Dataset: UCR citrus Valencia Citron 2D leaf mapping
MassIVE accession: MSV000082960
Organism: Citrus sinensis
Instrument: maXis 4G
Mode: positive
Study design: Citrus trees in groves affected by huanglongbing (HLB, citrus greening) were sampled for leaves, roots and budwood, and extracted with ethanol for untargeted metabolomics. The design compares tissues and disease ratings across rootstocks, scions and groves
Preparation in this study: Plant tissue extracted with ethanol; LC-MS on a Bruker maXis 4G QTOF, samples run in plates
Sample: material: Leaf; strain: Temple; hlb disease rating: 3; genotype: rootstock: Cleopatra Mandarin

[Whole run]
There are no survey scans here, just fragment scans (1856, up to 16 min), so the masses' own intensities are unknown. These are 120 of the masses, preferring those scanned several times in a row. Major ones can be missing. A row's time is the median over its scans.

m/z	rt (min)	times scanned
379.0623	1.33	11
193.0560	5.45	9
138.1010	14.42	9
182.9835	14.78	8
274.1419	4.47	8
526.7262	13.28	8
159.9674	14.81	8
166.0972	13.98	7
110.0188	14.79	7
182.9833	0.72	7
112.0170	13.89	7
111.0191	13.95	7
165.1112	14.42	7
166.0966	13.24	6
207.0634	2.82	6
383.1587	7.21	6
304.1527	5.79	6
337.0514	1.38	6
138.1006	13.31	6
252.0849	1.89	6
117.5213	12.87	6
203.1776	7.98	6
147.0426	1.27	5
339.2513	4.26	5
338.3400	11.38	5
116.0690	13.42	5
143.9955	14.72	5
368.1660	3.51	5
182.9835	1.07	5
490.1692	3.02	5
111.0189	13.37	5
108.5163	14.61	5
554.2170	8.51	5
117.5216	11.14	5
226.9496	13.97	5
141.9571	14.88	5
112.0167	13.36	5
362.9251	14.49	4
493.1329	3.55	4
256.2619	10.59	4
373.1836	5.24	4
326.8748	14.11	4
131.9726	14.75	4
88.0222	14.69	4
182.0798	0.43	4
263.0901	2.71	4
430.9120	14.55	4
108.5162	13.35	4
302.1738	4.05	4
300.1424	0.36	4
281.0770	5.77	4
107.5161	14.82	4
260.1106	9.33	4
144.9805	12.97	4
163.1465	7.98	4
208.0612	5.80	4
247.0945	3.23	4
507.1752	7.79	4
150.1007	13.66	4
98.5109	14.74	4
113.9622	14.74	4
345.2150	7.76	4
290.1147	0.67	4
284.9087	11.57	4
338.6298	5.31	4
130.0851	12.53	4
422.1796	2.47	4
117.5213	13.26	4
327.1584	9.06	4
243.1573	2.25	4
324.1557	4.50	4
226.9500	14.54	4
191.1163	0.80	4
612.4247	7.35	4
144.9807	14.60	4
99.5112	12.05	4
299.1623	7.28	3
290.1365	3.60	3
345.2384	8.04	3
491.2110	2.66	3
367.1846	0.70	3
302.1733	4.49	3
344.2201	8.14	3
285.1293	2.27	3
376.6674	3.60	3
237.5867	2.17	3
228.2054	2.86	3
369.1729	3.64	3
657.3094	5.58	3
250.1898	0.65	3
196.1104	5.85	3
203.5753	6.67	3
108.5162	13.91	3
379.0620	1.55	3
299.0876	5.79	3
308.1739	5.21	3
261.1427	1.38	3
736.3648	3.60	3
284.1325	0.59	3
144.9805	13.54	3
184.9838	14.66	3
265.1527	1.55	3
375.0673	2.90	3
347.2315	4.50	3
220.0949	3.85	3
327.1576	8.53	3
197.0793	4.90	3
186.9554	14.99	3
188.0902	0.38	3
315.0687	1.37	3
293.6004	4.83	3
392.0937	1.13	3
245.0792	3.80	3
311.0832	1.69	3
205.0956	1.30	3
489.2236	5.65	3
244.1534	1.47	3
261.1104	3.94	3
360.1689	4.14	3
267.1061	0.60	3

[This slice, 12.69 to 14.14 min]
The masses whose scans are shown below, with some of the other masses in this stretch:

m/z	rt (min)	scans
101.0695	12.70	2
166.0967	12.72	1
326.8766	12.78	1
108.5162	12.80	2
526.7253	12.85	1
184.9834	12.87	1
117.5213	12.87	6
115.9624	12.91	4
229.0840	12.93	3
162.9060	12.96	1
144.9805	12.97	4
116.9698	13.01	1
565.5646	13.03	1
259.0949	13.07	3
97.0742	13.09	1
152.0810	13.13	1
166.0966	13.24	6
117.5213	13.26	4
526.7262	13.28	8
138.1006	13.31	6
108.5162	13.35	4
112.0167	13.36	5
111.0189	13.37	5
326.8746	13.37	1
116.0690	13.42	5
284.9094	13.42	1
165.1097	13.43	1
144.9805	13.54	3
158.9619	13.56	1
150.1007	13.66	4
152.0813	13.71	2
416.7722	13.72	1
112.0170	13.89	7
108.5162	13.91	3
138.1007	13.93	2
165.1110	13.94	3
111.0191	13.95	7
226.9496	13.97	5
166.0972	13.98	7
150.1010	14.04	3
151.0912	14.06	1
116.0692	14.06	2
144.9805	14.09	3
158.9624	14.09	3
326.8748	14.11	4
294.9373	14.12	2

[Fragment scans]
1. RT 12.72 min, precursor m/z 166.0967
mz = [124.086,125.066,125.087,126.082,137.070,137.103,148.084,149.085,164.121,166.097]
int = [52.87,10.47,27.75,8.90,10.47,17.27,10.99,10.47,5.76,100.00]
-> Tentative composition C8H12N3O+. This scan alone may not settle the call.

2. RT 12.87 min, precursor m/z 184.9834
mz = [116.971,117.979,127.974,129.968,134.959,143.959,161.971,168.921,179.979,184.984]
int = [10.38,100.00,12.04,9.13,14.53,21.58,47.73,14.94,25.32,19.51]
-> Reads as inorganic or metal-containing ion. (p = 0.80)

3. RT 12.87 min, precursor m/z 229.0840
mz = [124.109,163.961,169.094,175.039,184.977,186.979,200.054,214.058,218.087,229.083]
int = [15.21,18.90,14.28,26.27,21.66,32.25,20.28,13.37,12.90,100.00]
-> The ion is C14H13O3+. This scan alone may not settle the call. Some main peaks are unassigned, so the spectrum may be mixed.

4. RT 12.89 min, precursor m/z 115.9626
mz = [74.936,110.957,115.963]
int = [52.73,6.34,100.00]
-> Reads as inorganic or metal-containing ion. This scan alone may not settle the call. (p = 0.77)

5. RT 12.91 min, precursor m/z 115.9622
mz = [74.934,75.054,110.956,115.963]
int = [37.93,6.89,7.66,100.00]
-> Reads as inorganic or metal-containing ion. This scan alone may not settle the call. (p = 0.76)

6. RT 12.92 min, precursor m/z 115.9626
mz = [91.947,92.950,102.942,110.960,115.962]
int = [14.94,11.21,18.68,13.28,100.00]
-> Reads as inorganic or metal-containing ion. (p = 0.80)

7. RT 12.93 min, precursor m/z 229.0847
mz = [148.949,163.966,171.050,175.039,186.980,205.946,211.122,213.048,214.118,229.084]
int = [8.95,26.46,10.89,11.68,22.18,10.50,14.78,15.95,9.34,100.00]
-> The ion is C14H13O3+. This scan alone may not settle the call.

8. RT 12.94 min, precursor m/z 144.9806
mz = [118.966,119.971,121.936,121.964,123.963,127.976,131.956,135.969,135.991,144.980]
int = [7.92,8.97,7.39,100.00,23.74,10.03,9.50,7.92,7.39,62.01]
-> Reads as inorganic or metal-containing ion. (p = 0.80)

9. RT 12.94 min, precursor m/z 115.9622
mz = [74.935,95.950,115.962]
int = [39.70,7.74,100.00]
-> Reads as inorganic or metal-containing ion. This scan alone may not settle the call. (p = 0.77)

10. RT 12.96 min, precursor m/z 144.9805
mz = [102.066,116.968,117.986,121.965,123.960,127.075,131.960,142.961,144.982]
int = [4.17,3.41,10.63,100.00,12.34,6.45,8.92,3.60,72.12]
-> Reads as inorganic or metal-containing ion. (p = 0.80)

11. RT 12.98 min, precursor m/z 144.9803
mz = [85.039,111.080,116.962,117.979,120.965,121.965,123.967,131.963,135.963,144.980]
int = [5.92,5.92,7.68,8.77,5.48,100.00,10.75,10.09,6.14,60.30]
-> Reads as inorganic or metal-containing ion. (p = 0.80)

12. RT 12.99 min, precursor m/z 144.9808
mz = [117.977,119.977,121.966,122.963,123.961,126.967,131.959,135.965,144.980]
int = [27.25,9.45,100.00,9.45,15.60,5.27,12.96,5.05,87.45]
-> Reads as inorganic or metal-containing ion. (p = 0.80)

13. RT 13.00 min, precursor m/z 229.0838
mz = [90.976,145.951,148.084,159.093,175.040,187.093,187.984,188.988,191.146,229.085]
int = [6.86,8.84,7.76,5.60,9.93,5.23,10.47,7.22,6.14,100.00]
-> The ion is C14H13O3+. This scan alone may not settle the call.

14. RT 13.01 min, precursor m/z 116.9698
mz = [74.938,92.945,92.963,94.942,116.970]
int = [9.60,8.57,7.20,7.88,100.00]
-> Reads as inorganic or metal-containing ion. This scan alone may not settle the call. (p = 0.69)

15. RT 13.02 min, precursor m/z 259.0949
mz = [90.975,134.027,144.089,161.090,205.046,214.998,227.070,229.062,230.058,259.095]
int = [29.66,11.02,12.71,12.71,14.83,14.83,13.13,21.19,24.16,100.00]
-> The ion is C15H15O4+. This scan alone may not settle the call.

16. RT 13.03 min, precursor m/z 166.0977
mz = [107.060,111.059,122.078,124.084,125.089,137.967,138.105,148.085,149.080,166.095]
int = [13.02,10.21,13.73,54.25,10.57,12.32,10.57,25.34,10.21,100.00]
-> Tentative composition C8H12N3O+. This scan alone may not settle the call.

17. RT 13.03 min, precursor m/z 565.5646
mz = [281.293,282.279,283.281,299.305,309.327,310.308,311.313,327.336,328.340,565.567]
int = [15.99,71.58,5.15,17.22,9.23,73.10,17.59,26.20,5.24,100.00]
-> [M+H]+ of C36H72N2O2; probably N-[2-(hexadecanoylamino)ethyl]octadecanamide, CCCCCCCCCCCCCCCCCC(=O)NCCNC(=O)CCCCCCCCCCCCCCC or a near isomer. (p = 0.71).
Fragment ions: 565.567: precursor; 327.336: C20H43N2O+; 310.308: C20H40NO+; 309.327: C20H41N2+; 299.305: C18H39N2O+; 282.279: C18H36NO+; 281.293: C18H37N2+

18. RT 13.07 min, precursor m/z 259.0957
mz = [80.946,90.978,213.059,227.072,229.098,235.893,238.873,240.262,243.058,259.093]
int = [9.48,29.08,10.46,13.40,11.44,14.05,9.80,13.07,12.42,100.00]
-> The ion is C15H15O4+. This scan alone may not settle the call.

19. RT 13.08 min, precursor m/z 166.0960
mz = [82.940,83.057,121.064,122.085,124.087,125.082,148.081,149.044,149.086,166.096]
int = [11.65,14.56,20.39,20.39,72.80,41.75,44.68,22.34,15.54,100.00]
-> Ion C8H12N3O+, likely [M+H]+ of C8H11N3O; structure open.

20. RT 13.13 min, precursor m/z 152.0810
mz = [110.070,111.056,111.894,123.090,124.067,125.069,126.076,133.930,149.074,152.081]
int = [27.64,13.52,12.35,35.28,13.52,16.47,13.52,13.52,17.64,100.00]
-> Tentative composition C7H10N3O+. This scan alone may not settle the call.

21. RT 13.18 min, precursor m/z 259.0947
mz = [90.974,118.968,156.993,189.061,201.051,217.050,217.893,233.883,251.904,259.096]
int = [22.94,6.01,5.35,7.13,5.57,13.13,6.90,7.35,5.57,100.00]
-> The ion is C15H15O4+. This scan alone may not settle the call.

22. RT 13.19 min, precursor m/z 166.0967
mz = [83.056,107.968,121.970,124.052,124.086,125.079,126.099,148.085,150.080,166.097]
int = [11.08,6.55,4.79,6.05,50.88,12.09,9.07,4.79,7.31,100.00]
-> The ion is C8H12N3O+. This scan alone may not settle the call.

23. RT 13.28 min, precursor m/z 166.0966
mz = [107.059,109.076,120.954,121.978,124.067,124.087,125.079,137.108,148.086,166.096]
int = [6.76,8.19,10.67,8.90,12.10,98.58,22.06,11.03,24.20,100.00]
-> Ion C8H12N3O+, likely [M+H]+ of C8H11N3O; structure open. This scan alone may not settle the call. (p = 0.87).
Chance of each structure for C8H11N3O [M+H]+: N-(4,6-dimethylpyrimidin-2-yl)acetamide, CC(=O)Nc1nc(C)cc(C)n1, p=31%; N-(2,4-diaminophenyl)acetamide, CC(=O)Nc1ccc(N)cc1N, p=4%; other, p=65%
Fragment ions: 166.096: precursor; 148.086: C8H10N3+ (loss of H2O); 124.087: C6H10N3+ (loss of C2H2O); 109.076: C6H9N2+ (loss of C2H3NO); 107.059: C6H7N2+ (loss of C2H5NO)

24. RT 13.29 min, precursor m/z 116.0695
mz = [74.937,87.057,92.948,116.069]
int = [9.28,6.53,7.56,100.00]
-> Tentative composition C5H10NO2+. This scan alone may not settle the call.

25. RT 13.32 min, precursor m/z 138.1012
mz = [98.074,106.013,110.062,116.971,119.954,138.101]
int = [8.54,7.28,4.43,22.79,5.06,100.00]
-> The ion is C7H12N3+. This scan alone may not settle the call.

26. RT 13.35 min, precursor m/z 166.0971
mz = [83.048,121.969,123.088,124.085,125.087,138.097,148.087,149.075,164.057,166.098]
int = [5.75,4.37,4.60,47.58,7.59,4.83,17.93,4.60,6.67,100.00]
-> Precursor loses C2H2O to 124.085. Tentative formulas, best first: C8H12N3O+ 0.92. If right, neutral C8H11N3O, [M+H]+. Assuming C8H12N3O+: fragments: 148.087 C8H10N3+, 124.085 C6H10N3+, 83.048 C5H7O+. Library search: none.

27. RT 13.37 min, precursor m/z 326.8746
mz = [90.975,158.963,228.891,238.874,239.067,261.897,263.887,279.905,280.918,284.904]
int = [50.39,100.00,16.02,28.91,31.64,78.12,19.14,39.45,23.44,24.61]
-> Reads as inorganic or metal-containing ion. This scan alone may not settle the call. (p = 0.57)

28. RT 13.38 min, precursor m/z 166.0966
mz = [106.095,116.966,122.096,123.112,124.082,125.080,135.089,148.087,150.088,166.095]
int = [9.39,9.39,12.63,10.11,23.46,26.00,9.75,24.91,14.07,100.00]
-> The ion is C8H12N3O+. This scan alone may not settle the call.

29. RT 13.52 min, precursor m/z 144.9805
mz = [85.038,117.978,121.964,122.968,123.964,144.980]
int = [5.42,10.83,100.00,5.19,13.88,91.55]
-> Reads as inorganic or metal-containing ion. (p = 0.80)

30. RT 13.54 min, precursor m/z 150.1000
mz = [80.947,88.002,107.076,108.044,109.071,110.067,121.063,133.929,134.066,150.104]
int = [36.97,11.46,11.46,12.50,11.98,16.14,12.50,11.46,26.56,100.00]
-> No formula scored well. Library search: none.

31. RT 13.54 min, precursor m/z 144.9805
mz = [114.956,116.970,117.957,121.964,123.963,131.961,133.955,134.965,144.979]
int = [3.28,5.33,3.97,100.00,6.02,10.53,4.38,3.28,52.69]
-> Reads as inorganic or metal-containing ion. (p = 0.80)

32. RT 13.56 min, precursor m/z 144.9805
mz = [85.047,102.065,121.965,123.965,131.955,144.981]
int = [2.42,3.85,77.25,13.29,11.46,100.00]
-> Reads as inorganic or metal-containing ion. (p = 0.80)

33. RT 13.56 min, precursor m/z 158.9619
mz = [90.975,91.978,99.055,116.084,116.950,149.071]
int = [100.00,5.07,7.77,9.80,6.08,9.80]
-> Reads as salt cluster ion. This scan alone may not settle the call. (p = 0.60)

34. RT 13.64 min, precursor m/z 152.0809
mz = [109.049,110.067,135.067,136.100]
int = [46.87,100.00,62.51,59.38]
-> Tentative composition C7H10N3O+. This scan alone may not settle the call.

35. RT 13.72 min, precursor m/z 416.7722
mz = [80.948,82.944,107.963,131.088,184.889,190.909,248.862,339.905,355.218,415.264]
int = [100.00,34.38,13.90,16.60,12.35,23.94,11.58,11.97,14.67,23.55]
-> Reads as inorganic or metal-containing ion. This scan alone may not settle the call. (p = 0.54)

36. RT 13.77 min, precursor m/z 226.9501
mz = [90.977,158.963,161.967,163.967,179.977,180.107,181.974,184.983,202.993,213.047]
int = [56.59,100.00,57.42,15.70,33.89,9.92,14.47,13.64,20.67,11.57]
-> Reads as salt cluster ion. This scan alone may not settle the call. (p = 0.77)

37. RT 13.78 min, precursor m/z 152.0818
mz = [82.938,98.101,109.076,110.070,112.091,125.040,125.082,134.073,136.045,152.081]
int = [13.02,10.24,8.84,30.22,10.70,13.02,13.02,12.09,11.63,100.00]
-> Ion C7H10N3O+, likely [M+H]+ of C7H9N3O; structure open.

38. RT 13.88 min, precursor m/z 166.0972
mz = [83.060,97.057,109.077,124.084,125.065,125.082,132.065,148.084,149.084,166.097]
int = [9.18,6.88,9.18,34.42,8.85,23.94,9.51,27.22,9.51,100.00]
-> Ion C8H12N3O+, likely [M+H]+ of C8H11N3O; structure open.

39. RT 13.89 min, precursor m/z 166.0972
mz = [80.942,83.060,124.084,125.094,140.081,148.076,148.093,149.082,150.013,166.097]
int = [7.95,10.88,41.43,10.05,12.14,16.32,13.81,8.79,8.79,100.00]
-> Tentative composition C8H12N3O+. This scan alone may not settle the call.

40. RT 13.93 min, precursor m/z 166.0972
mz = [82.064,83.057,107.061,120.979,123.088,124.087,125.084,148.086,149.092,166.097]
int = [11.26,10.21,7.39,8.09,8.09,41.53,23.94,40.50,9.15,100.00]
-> Ion C8H12N3O+, likely [M+H]+ of C8H11N3O; structure open.

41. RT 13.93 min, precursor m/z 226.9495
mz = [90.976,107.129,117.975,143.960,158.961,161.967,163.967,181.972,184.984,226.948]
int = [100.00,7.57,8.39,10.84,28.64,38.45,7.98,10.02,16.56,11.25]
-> Reads as salt cluster ion. (p = 0.80)

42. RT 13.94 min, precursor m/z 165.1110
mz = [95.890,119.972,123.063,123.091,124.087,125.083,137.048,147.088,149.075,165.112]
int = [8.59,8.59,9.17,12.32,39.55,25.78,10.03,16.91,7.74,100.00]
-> Precursor loses C3H6 to 123.063. No formula scored well. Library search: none.

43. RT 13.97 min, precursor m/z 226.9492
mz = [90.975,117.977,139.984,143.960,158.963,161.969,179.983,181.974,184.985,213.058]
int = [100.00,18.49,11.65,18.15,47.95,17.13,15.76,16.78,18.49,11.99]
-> Reads as salt cluster ion. This scan alone may not settle the call. (p = 0.78)

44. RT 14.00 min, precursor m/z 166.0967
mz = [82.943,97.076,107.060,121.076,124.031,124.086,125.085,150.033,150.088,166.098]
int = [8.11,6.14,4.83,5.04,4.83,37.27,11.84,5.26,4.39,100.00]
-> Ion C8H12N3O+, likely [M+H]+ of C8H11N3O; structure open. This scan alone may not settle the call. (p = 0.82).
Fragment ions: 166.098: precursor; 124.086: C6H10N3+ (loss of C2H2O); 121.076: C7H9N2+ (loss of CH3NO); 107.060: C6H7N2+ (loss of C2H5NO); 97.076: C5H9N2+ (loss of C3H3NO)

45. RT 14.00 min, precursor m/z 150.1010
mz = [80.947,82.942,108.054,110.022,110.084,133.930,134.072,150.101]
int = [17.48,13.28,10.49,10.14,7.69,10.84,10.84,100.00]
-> Tentative composition C8H12N3+. This scan alone may not settle the call.

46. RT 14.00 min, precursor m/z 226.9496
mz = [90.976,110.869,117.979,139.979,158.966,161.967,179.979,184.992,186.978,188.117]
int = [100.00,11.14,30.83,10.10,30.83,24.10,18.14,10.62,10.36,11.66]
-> Reads as salt cluster ion. This scan alone may not settle the call. (p = 0.78)

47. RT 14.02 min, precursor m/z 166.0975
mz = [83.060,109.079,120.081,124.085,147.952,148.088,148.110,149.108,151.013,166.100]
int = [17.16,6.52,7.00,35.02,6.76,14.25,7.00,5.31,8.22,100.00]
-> Precursor loses C2H2O to 124.085. Small ions: 120.081 C8H10N+, 83.060 C4H7N2+. No formula scored well. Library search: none.

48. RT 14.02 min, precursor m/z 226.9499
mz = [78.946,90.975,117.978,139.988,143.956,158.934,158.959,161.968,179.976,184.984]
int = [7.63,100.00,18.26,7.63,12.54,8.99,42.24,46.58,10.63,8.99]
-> Reads as salt cluster ion. (p = 0.80)

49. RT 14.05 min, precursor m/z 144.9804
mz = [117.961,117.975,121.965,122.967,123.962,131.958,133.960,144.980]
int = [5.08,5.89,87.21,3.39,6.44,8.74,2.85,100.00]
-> Reads as inorganic or metal-containing ion. (p = 0.80)

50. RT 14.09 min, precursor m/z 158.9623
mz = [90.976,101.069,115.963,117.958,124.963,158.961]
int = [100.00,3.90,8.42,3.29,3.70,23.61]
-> Reads as salt cluster ion. This scan alone may not settle the call. (p = 0.94)

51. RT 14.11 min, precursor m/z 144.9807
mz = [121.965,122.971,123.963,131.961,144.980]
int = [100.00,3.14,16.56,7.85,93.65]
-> Reads as inorganic or metal-containing ion. This scan alone may not settle the call. (p = 0.75)

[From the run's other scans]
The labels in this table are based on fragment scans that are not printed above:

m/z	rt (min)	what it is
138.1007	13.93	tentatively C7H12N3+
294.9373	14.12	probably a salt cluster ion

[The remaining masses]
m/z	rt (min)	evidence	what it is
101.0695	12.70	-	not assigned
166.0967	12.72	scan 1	tentatively C8H12N3O+
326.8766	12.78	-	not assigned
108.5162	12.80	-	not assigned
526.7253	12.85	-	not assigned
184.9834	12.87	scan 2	probably an inorganic or metal-containing ion
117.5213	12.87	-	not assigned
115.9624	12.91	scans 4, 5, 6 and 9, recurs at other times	probably an inorganic or metal-containing ion (perhaps background, or a peak's tail)
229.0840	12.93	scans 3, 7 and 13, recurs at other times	probably C14H13O3+ (the spectrum may be mixed) (perhaps background, or a peak's tail)
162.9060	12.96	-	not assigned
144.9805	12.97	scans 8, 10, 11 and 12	probably an inorganic or metal-containing ion
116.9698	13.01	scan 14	probably an inorganic or metal-containing ion
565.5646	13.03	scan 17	likely N-[2-(hexadecanoylamino)ethyl]octadecanamide or an isomer, C36H72N2O2 [M+H]+, usually a lab contaminant
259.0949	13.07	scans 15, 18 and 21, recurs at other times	probably C15H15O4+ (perhaps background, or a peak's tail)
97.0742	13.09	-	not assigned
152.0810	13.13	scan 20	tentatively C7H10N3O+
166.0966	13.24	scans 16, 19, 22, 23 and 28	probably C8H11N3O [M+H]+
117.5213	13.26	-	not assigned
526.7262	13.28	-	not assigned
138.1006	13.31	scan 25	probably C7H12N3+
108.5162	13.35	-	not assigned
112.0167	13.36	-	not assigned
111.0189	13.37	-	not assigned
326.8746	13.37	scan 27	probably an inorganic or metal-containing ion
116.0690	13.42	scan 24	tentatively C5H10NO2+
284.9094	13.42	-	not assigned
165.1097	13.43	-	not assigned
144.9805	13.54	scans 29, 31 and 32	probably an inorganic or metal-containing ion
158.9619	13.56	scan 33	probably a salt cluster ion
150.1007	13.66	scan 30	not assigned
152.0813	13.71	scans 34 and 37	probably C7H9N3O [M+H]+
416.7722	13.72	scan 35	probably an inorganic or metal-containing ion
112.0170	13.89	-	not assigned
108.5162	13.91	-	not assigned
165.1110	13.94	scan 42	not assigned
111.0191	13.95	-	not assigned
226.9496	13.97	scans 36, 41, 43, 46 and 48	probably a salt cluster ion
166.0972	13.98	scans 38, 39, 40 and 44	probably C8H11N3O [M+H]+
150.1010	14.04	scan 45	tentatively C8H12N3+
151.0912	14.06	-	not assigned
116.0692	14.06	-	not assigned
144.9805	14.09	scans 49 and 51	probably an inorganic or metal-containing ion
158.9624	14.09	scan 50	probably a salt cluster ion
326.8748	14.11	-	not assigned